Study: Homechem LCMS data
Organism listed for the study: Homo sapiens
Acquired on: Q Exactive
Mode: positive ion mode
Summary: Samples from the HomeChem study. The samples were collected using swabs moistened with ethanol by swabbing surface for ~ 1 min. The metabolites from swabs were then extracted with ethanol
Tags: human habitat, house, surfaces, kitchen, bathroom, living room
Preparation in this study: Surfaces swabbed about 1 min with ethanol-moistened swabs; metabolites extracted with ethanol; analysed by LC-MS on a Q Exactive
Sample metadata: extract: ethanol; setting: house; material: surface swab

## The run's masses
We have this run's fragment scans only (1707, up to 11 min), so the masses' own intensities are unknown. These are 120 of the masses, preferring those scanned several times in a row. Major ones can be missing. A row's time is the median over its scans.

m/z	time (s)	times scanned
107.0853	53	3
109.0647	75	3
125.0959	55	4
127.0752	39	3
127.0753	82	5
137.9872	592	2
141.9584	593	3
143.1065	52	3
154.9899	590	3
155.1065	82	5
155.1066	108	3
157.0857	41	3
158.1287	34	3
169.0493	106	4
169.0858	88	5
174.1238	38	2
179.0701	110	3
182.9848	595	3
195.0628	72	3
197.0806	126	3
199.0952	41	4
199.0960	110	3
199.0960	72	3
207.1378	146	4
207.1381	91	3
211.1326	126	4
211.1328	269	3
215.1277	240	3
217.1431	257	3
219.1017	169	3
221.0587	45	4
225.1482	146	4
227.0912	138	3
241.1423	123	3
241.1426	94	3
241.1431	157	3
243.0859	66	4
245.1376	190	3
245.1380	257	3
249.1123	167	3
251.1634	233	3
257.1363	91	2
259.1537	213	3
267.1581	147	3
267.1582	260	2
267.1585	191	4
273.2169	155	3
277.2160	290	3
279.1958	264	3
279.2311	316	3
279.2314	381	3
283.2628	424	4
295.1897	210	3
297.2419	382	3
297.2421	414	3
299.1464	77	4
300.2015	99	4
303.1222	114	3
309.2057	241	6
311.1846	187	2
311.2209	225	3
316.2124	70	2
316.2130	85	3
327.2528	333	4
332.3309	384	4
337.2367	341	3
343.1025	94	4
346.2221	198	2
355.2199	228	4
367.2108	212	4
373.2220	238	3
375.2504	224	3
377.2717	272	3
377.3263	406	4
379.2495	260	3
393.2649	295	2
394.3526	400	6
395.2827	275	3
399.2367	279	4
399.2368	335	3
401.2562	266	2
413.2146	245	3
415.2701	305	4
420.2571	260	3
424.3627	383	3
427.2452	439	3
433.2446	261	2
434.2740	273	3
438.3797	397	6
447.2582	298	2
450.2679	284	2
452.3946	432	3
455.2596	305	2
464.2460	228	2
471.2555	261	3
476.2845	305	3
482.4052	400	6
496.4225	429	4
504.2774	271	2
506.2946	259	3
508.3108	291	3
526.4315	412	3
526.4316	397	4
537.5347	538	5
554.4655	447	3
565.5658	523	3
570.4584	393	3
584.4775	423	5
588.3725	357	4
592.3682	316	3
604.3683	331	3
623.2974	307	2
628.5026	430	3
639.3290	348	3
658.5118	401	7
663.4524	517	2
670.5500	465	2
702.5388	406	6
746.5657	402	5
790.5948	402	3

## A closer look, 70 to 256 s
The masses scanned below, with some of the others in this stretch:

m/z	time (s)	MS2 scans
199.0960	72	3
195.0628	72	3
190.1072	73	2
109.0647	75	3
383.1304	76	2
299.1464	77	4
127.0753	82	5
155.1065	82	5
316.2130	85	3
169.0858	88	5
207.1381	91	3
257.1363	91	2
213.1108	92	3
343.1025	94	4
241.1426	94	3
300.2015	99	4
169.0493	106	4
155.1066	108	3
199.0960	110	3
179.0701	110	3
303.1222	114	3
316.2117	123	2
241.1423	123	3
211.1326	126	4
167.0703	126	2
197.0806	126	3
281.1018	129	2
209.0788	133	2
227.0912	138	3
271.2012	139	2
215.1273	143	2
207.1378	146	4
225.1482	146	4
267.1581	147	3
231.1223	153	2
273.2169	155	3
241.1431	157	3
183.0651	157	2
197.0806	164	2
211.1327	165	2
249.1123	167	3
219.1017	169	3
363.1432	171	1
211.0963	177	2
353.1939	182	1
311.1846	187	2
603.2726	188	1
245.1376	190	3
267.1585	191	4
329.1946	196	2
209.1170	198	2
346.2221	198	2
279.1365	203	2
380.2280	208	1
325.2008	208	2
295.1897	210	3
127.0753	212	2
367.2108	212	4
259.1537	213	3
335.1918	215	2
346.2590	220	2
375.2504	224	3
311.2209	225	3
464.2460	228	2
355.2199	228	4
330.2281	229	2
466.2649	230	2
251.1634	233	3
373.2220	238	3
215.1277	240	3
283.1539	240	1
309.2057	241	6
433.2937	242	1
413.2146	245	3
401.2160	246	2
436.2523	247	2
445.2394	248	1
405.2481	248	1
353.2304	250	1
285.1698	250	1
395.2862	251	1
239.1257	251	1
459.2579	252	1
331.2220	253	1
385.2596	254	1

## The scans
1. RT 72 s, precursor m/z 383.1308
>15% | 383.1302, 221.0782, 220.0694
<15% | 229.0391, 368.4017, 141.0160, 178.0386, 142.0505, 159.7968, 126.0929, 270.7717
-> Best ion formula, uncertain: C16H24NaO9+.
Peak assignments: 141.0160 C4H6NaO4+; 220.0694 C10H13NaO4+•; 221.0782 C10H14NaO4+ (C6H10O5 lost); 383.1302 precursor

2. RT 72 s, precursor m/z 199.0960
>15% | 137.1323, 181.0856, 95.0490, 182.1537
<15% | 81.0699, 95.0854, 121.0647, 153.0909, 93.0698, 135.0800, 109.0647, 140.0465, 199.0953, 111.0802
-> Ion formula C10H15O4+; adduct and structure open.

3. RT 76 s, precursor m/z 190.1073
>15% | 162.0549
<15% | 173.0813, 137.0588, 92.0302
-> Best ion formula, uncertain: C8H16NO4+. Some main peaks are unassigned, so the spectrum may be mixed.

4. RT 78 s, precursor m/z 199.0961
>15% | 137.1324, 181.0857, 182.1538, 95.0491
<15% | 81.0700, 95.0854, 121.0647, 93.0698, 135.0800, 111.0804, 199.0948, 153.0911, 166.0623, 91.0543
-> Ion formula C10H15O4+; adduct and structure open.

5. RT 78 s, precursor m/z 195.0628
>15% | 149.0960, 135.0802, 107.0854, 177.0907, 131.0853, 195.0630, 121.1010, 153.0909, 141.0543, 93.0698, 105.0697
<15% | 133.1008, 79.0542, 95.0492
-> Best ion formula, uncertain: C8H12NaO4+.

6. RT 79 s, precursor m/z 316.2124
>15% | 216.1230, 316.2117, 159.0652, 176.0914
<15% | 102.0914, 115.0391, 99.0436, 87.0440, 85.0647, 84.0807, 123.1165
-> Tentatively COC(=O)CCC(=O)OCCN1C(C)(C)CC(O)CC1(C)C (C16H29NO5, [M+H]+).
Ranked candidates for C16H29NO5 [M+H]+: 0.66 COC(=O)CCC(=O)OCCN1C(C)(C)CC(O)CC1(C)C; 0.06 C=C(CC(=O)OC)OOCCN1C(C)(C)CC(O)CC1(C)C; 0.03 COC(=O)CCC(=O)OCCN1C(C)(C)CCC(O)C1(C)C; 0.25 not listed
Peak assignments: 84.0807 C5H10N+; 85.0647 C5H9O+; 87.0440 C4H7O2+; 99.0436 C5H7O2+; 102.0914 C5H12NO+; 115.0391 C5H7O3+; 123.1165 C9H15+ (C7H15NO5 lost); 159.0652 C7H11O4+ (C9H19NO lost); 176.0914 C7H14NO4+ (C9H16O lost); 216.1230 C10H18NO4+ (C6H12O lost); 316.2117 precursor

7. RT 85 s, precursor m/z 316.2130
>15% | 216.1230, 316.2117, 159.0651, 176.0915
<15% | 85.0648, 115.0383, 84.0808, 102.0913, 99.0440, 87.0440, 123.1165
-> Tentatively COC(=O)CCC(=O)OCCN1C(C)(C)CC(O)CC1(C)C (C16H29NO5, [M+H]+).
Ranked candidates for C16H29NO5 [M+H]+: 0.66 COC(=O)CCC(=O)OCCN1C(C)(C)CC(O)CC1(C)C; 0.06 C=C(CC(=O)OC)OOCCN1C(C)(C)CC(O)CC1(C)C; 0.03 COC(=O)CCC(=O)OCCN1C(C)(C)CCC(O)C1(C)C; 0.25 not listed
Peak assignments: 84.0808 C5H10N+; 85.0648 C5H9O+; 87.0440 C4H7O2+; 99.0440 C5H7O2+; 102.0913 C5H12NO+; 115.0383 C5H7O3+; 123.1165 C9H15+ (C7H15NO5 lost); 159.0651 C7H11O4+ (C9H19NO lost); 176.0915 C7H14NO4+ (C9H16O lost); 216.1230 C10H18NO4+ (C6H12O lost); 316.2117 precursor

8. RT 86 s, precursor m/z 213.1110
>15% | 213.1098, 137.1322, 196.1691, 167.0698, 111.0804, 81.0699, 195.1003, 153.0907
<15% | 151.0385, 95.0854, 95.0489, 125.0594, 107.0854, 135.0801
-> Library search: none. Formula: undetermined. Precursor loses H2O to 195.1003, C2H6O to 167.0698, C2H4O2 to 153.0907, C5H8O4 to 81.0699. Small ions: 137.1322 C10H17+, 111.0804 C7H11O+, 107.0854 C8H11+, 95.0854 C7H11+, 81.0699 C6H9+.

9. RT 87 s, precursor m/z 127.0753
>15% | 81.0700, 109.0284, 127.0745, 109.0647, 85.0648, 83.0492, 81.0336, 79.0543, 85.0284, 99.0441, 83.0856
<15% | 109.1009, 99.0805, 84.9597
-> Likely formula C7H10O2 ([M+H]+, ion C7H11O2+).
Ranked candidates for C7H10O2 [M+H]+: 0.04 2-oxohept-3-enal, CCCC=CC(=O)C=O; 0.04 5-propylfuran-3-one, CCCC1=CC(=O)CO1; 0.04 2-propylbut-2-enedial, CCCC(C=O)=CC=O; 0.04 4-oxohept-2-enal, CCCC(=O)C=CC=O; 0.84 not listed
Peak assignments: 79.0543 C6H7+ (CH4O2 lost); 81.0336 C5H5O+ (C2H6O lost); 81.0700 C6H9+ (CH2O2 lost); 83.0492 C5H7O+ (C2H4O lost); 83.0856 C6H11+ (CO2 lost); 85.0284 C4H5O2+ (C3H6 lost); 85.0648 C5H9O+ (C2H2O lost); 99.0441 C5H7O2+ (C2H4 lost); 99.0805 C6H11O+ (CO lost); 109.0647 C7H9O+ (H2O lost); 127.0745 precursor

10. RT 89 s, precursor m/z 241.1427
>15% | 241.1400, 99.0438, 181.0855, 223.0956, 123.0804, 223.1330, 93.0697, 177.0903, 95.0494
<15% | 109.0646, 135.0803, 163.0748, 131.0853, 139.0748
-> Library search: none. Formula: undetermined. Precursor loses H2O to 223.1330. Small ions: 95.0494 C6H7O+, 93.0697 C7H9+.

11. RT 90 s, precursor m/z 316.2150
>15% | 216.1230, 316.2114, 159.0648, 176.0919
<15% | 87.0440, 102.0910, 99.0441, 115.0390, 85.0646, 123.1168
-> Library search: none. Formula: undetermined. Small ions: 123.1168 C9H15+, 115.0390 C5H7O3+, 99.0441 C5H7O2+, 87.0440 C4H7O2+.

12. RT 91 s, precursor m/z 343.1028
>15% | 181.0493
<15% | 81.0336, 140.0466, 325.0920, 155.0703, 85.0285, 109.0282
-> Tentatively COc1cc(C(=O)OCC2OC(O)C(O)C(O)C2O)cc(OC)c1O or a related isomer (C15H20O10, [M+H-H2O]+). Class: Tannins.
Peak assignments: 81.0336 C5H5O+; 85.0285 C4H5O2+; 109.0282 C6H5O2+; 140.0466 C7H8O3+•; 155.0703 C8H11O3+ (C7H8O6 lost); 181.0493 C9H9O4+ (C6H10O5 lost); 325.0920 C15H17O8+ (H2O lost)

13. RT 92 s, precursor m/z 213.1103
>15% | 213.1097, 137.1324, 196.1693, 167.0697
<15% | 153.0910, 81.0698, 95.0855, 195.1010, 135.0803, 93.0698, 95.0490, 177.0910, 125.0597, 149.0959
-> Best ion formula, uncertain: C9H18NaO4+. This spectrum alone may not be enough to confirm it.

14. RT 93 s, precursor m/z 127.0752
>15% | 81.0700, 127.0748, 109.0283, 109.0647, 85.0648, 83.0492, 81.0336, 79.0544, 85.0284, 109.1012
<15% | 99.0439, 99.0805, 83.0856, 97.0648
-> Likely formula C7H10O2 ([M+H]+, ion C7H11O2+).
Ranked candidates for C7H10O2 [M+H]+: 0.04 2-oxohept-3-enal, CCCC=CC(=O)C=O; 0.04 5-propylfuran-3-one, CCCC1=CC(=O)CO1; 0.04 2-propylbut-2-enedial, CCCC(C=O)=CC=O; 0.04 4-oxohept-2-enal, CCCC(=O)C=CC=O; 0.84 not listed
Peak assignments: 79.0544 C6H7+ (CH4O2 lost); 81.0336 C5H5O+ (C2H6O lost); 81.0700 C6H9+ (CH2O2 lost); 83.0492 C5H7O+ (C2H4O lost); 83.0856 C6H11+ (CO2 lost); 85.0284 C4H5O2+ (C3H6 lost); 85.0648 C5H9O+ (C2H2O lost); 97.0648 C6H9O+ (CH2O lost); 99.0439 C5H7O2+ (C2H4 lost); 99.0805 C6H11O+ (CO lost); 109.0647 C7H9O+ (H2O lost); 127.0748 precursor

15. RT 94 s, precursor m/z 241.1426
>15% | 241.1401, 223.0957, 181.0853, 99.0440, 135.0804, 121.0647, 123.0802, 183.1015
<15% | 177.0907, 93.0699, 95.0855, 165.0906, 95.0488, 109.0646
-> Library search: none. Formula: undetermined. Precursor loses C6H10O4 to 95.0855. Small ions: 95.0855 C7H11+, 93.0699 C7H9+.

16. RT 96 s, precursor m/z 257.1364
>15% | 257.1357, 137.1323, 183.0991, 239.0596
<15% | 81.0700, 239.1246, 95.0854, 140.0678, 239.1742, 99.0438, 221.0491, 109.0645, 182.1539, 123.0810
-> Likely formula C11H22O5 ([M+Na]+, ion C11H22NaO5+). A better scan would help confirm this.
Peak assignments: 81.0700 C6H9+; 95.0854 C7H11+; 99.0438 C5H7O2+; 109.0645 C7H9O+; 137.1323 C10H17+; 183.0991 C8H16NaO3+ (C3H6O2 lost); 239.1246 C11H20NaO4+ (H2O lost); 257.1357 precursor

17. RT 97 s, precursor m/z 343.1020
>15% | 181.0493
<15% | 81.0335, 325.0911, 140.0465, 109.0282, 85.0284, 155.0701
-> Tentatively COc1cc(C(=O)OCC2OC(O)C(O)C(O)C2O)cc(OC)c1O or a related isomer (C15H20O10, [M+H-H2O]+). Class: Tannins.
Peak assignments: 81.0335 C5H5O+; 85.0284 C4H5O2+; 109.0282 C6H5O2+; 155.0701 C8H11O3+ (C7H8O6 lost); 181.0493 C9H9O4+ (C6H10O5 lost); 325.0911 C15H17O8+ (H2O lost)

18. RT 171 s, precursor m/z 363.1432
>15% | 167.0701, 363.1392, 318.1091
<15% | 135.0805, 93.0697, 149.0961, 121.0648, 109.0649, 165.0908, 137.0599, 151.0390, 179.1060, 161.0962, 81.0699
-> Likely formula C19H22O7 ([M+H]+, ion C19H23O7+).
Peak assignments: 81.0699 C6H9+; 93.0697 C7H9+; 109.0649 C7H9O+; 121.0648 C8H9O+; 137.0599 C8H9O2+; 149.0961 C10H13O+; 151.0390 C8H7O3+; 161.0962 C11H13O+; 165.0908 C10H13O2+ (C9H10O5 lost); 167.0701 C9H11O3+ (C10H12O4 lost); 179.1060 C11H15O2+ (C8H8O5 lost); 318.1091 C17H18O6+•; 363.1392 precursor

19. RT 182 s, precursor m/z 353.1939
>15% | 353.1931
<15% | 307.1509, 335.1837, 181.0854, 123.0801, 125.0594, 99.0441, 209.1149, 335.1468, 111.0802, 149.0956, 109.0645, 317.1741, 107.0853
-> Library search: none. Formula candidates: C17H30NaO6+ 0.09. Precursor loses H2O to 335.1837, 2 H2O to 317.1741, C2H6O to 307.1509. Small ions: 107.0853 C8H11+, 99.0441 C5H7O2+.

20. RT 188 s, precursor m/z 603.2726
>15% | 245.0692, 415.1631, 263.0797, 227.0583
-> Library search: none. Formula candidates: C31H43N2O8S+ 0.12.

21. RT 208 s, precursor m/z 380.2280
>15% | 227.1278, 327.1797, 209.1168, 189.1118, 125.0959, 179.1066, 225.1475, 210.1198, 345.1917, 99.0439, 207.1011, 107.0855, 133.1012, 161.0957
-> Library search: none. Formula candidates: C17H34NO8+ 0.43. Precursor loses H2O + NH3 to 345.1917. Small ions: 133.1012 C10H13+, 107.0855 C8H11+.

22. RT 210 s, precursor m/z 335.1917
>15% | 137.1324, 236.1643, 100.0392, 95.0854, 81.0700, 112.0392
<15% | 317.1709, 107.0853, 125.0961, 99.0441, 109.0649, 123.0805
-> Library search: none. Formula candidates: C13H27N4O6+ 0.13. Small ions: 112.0392 C5H6NO2+, 100.0392 C4H6NO2+, 95.0854 C7H11+, 81.0700 C6H9+.

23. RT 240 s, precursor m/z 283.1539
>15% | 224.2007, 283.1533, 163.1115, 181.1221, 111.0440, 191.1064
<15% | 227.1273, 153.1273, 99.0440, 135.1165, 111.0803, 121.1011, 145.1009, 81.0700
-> Ion formula C15H23O5+; adduct and structure open.
Peak assignments: 81.0700 C6H9+; 99.0440 C5H7O2+ (C10H16O3 lost); 111.0440 C6H7O2+ (C9H16O3 lost); 111.0803 C7H11O+ (C8H12O4 lost); 135.1165 C10H15+ (C5H8O5 lost); 145.1009 C11H13+ (C4H10O5 lost); 153.1273 C10H17O+ (C5H6O4 lost); 163.1115 C11H15O+ (C4H8O4 lost); 181.1221 C11H17O2+ (C4H6O3 lost); 191.1064 C12H15O2+ (C3H8O3 lost); 227.1273 C12H19O4+ (C3H4O lost); 283.1533 precursor

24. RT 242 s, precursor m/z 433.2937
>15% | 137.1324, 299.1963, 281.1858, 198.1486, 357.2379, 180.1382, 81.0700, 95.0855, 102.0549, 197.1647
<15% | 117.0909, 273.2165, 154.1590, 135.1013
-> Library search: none. Formula: undetermined. Small ions: 154.1590 C10H20N+, 137.1324 C10H17+, 135.1013 C6H15O3+, 102.0549 C4H8NO2+, 95.0855 C7H11+, 81.0700 C6H9+.

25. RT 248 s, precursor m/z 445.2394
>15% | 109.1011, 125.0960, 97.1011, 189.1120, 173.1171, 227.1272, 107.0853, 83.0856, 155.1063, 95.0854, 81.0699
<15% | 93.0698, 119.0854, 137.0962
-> Likely formula C22H36O9 ([M+H]+, ion C22H37O9+).
Peak assignments: 81.0699 C6H9+; 83.0856 C6H11+; 93.0698 C7H9+; 95.0854 C7H11+; 97.1011 C7H13+; 107.0853 C8H11+; 109.1011 C8H13+; 119.0854 C9H11+; 137.0962 C9H13O+; 155.1063 C9H15O2+; 173.1171 C9H17O3+; 189.1120 C9H17O4+; 227.1272 C12H19O4+

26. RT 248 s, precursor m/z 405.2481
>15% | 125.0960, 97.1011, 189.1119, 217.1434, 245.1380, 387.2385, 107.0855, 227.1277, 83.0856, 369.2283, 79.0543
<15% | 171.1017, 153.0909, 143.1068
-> Best ion formula, uncertain: C20H37O8+.
Peak assignments: 79.0543 C6H7+; 83.0856 C6H11+; 97.1011 C7H13+; 107.0855 C8H11+; 143.1068 C8H15O2+; 153.0909 C9H13O2+; 171.1017 C9H15O3+; 189.1119 C9H17O4+; 217.1434 C11H21O4+ (C9H16O4 lost); 227.1277 C12H19O4+ (C8H18O4 lost); 245.1380 C12H21O5+ (C8H16O3 lost); 369.2283 C20H33O6+ (2 H2O lost); 387.2385 C20H35O7+ (H2O lost)

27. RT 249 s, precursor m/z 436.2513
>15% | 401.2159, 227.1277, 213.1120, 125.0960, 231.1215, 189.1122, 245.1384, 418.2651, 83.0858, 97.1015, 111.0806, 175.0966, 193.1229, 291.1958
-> Best ion formula, uncertain: C20H38NO9+.
Peak assignments: 83.0858 C6H11+; 97.1015 C7H13+; 111.0806 C7H11O+; 175.0966 C8H15O4+; 189.1122 C9H17O4+; 193.1229 C12H17O2+; 213.1120 C11H17O4+; 227.1277 C12H19O4+; 231.1215 C11H19O5+; 245.1384 C12H21O5+ (C8H17NO4 lost); 291.1958 C18H27O3+; 401.2159 C20H33O8+ (H2O + NH3 lost)

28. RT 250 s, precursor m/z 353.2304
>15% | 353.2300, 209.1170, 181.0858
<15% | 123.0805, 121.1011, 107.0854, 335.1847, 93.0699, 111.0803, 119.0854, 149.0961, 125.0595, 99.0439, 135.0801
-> Best ion formula, uncertain: C20H33O5+. Another ion of the same compound would help confirm this.
Peak assignments: 93.0699 C7H9+; 99.0439 C5H7O2+; 107.0854 C8H11+; 111.0803 C7H11O+; 119.0854 C9H11+; 125.0595 C7H9O2+; 149.0961 C10H13O+; 181.0858 C10H13O3+ (C10H20O2 lost); 209.1170 C12H17O3+ (C8H16O2 lost); 353.2300 precursor

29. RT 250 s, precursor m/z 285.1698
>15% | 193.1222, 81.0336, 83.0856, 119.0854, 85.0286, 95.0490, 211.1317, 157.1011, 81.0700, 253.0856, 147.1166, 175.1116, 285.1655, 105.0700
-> Likely formula C15H24O5 ([M+H]+, ion C15H25O5+).
Ranked candidates for C15H24O5 [M+H]+: 0.11 O=C(CCCCCCCc1ccco1)OCC(O)CO (in silico); 0.10 CCC=CCC1C(=O)CCC1CC(=O)OCC(O)CO; 0.79 not listed
Peak assignments: 81.0336 C5H5O+; 81.0700 C6H9+; 83.0856 C6H11+; 85.0286 C4H5O2+; 95.0490 C6H7O+ (C9H18O4 lost); 105.0700 C8H9+ (C7H16O5 lost); 119.0854 C9H11+ (C6H14O5 lost); 147.1166 C11H15+ (C4H10O5 lost); 157.1011 C12H13+; 175.1116 C12H15O+; 193.1222 C12H17O2+ (C3H8O3 lost); 211.1317 C12H19O3+ (C3H6O2 lost)

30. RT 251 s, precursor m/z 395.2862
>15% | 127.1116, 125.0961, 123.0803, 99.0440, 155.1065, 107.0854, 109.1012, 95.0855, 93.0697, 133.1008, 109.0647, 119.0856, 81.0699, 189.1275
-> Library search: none. Formula: undetermined. Small ions: 155.1065 C9H15O2+, 133.1008 C10H13+, 119.0856 C9H11+, 109.1012 C8H13+, 107.0854 C8H11+, 99.0440 C5H7O2+, 95.0855 C7H11+, 93.0697 C7H9+, 81.0699 C6H9+.

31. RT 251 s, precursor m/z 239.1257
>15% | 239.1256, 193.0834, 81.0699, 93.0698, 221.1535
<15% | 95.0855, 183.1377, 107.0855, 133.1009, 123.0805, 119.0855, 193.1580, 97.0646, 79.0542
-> Best ion formula, uncertain: C11H20NaO4+. Another ion of the same compound would help confirm this.
Peak assignments: 79.0542 C6H7+; 81.0699 C6H9+ (C5H11NaO4 lost); 93.0698 C7H9+; 95.0855 C7H11+ (C4H9NaO4 lost); 97.0646 C6H9O+ (C5H11NaO3 lost); 107.0855 C8H11+; 119.0855 C9H11+; 133.1009 C10H13+; 193.0834 C9H14NaO3+ (C2H6O lost); 239.1256 precursor

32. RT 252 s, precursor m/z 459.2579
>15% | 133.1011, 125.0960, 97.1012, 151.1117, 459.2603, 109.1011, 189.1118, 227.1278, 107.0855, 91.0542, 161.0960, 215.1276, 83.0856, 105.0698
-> Best ion formula, uncertain: C23H39O9+.
Peak assignments: 83.0856 C6H11+; 91.0542 C7H7+; 97.1012 C7H13+; 105.0698 C8H9+; 107.0855 C8H11+; 109.1011 C8H13+; 133.1011 C10H13+; 151.1117 C10H15O+; 161.0960 C11H13O+; 189.1118 C9H17O4+; 215.1276 C11H19O4+; 227.1278 C12H19O4+; 459.2603 precursor

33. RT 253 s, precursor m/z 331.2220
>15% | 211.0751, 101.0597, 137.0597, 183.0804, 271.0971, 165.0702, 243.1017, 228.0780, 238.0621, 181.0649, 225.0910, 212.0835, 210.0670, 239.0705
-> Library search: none. Formula: undetermined. Small ions: 101.0597 C5H9O2+.

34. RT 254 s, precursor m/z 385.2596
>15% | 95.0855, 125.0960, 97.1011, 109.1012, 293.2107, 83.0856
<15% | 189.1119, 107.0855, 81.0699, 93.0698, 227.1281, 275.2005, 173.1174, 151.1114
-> Best ion formula, uncertain: C21H37O6+.
Peak assignments: 81.0699 C6H9+; 83.0856 C6H11+; 93.0698 C7H9+; 95.0855 C7H11+; 97.1011 C7H13+; 107.0855 C8H11+; 109.1012 C8H13+; 151.1114 C10H15O+; 173.1174 C9H17O3+; 189.1119 C9H17O4+ (C12H20O2 lost); 227.1281 C12H19O4+ (C9H18O2 lost); 275.2005 C18H27O2+; 293.2107 C18H29O3+ (C3H8O3 lost)

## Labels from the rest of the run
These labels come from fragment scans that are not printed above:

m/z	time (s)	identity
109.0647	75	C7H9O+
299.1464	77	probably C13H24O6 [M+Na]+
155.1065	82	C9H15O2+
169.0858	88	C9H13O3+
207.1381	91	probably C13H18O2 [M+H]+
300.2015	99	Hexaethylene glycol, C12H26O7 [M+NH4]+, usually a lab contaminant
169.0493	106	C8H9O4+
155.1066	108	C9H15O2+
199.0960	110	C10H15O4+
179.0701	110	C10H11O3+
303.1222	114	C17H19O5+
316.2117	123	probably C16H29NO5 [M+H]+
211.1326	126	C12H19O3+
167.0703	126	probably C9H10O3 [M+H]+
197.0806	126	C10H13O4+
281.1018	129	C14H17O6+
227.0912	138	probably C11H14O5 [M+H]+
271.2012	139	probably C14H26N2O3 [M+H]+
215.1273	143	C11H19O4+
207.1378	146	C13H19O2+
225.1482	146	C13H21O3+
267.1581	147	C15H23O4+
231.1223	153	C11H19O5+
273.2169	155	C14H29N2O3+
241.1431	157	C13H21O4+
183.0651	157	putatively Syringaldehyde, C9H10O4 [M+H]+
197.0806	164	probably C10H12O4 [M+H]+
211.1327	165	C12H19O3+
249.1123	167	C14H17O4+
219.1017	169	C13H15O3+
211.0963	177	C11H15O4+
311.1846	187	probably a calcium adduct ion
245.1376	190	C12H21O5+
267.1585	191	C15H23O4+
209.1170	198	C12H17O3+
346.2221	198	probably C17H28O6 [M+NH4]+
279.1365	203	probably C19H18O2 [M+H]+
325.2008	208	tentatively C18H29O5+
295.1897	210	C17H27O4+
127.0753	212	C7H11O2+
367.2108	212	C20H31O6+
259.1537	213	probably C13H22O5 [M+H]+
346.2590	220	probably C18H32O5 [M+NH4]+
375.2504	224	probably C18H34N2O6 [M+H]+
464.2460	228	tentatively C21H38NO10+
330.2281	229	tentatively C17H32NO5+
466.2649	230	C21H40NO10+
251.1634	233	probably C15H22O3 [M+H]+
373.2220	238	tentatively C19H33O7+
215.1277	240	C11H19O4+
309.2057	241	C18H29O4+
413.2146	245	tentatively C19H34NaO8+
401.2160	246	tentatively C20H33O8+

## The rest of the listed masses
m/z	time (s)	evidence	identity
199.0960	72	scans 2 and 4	probably C10H15O4+
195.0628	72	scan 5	tentatively C8H12NaO4+
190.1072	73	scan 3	tentatively C8H16NO4+ (the spectrum may be mixed)
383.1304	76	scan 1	tentatively C16H24NaO9+
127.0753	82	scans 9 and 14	probably C7H10O2 [M+H]+
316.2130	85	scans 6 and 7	tentatively COC(=O)CCC(=O)OCCN1C(C)(C)CC(O)CC1(C)C, C16H29NO5 [M+H]+, usually a lab contaminant
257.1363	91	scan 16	probably C11H22O5 [M+Na]+
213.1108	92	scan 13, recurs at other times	tentatively C9H18NaO4+ (perhaps background, or a peak's tail)
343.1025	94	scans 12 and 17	tentatively COc1cc(C(=O)OCC2OC(O)C(O)C(O)C2O)cc(OC)c1O or an isomer, C15H20O10 [M+H-H2O]+
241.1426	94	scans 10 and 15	unknown
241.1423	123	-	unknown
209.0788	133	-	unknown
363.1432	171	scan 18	probably C19H22O7 [M+H]+
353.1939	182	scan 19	unknown
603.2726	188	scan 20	unknown
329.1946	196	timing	probably [M+H]+ of the molecule that gives 346.2221 (C17H28O6)
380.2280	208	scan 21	unknown
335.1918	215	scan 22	unknown
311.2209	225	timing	probably [M+H-H2O]+ of the molecule that gives 346.2590 (C18H32O5)
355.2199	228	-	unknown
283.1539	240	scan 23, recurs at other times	C15H23O5+ (perhaps background, or a peak's tail)
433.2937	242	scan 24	unknown
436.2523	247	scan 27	tentatively C20H38NO9+
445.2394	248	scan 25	probably C22H36O9 [M+H]+
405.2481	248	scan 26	tentatively C20H37O8+
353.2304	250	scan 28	tentatively C20H33O5+
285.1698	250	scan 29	probably C15H24O5 [M+H]+
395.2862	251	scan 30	unknown
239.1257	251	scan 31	tentatively C11H20NaO4+
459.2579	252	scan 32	tentatively C23H39O9+
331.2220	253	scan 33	unknown
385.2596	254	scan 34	tentatively C21H37O6+

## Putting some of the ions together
- At 198 s, 2 masses probably come from one molecule, C17H28O6: 346.2221 [M+NH4]+ and 329.1946 [M+H]+.
- At 220 s, 2 masses probably come from one molecule, C18H32O5: 346.2590 [M+NH4]+ and 311.2209 [M+H-H2O]+.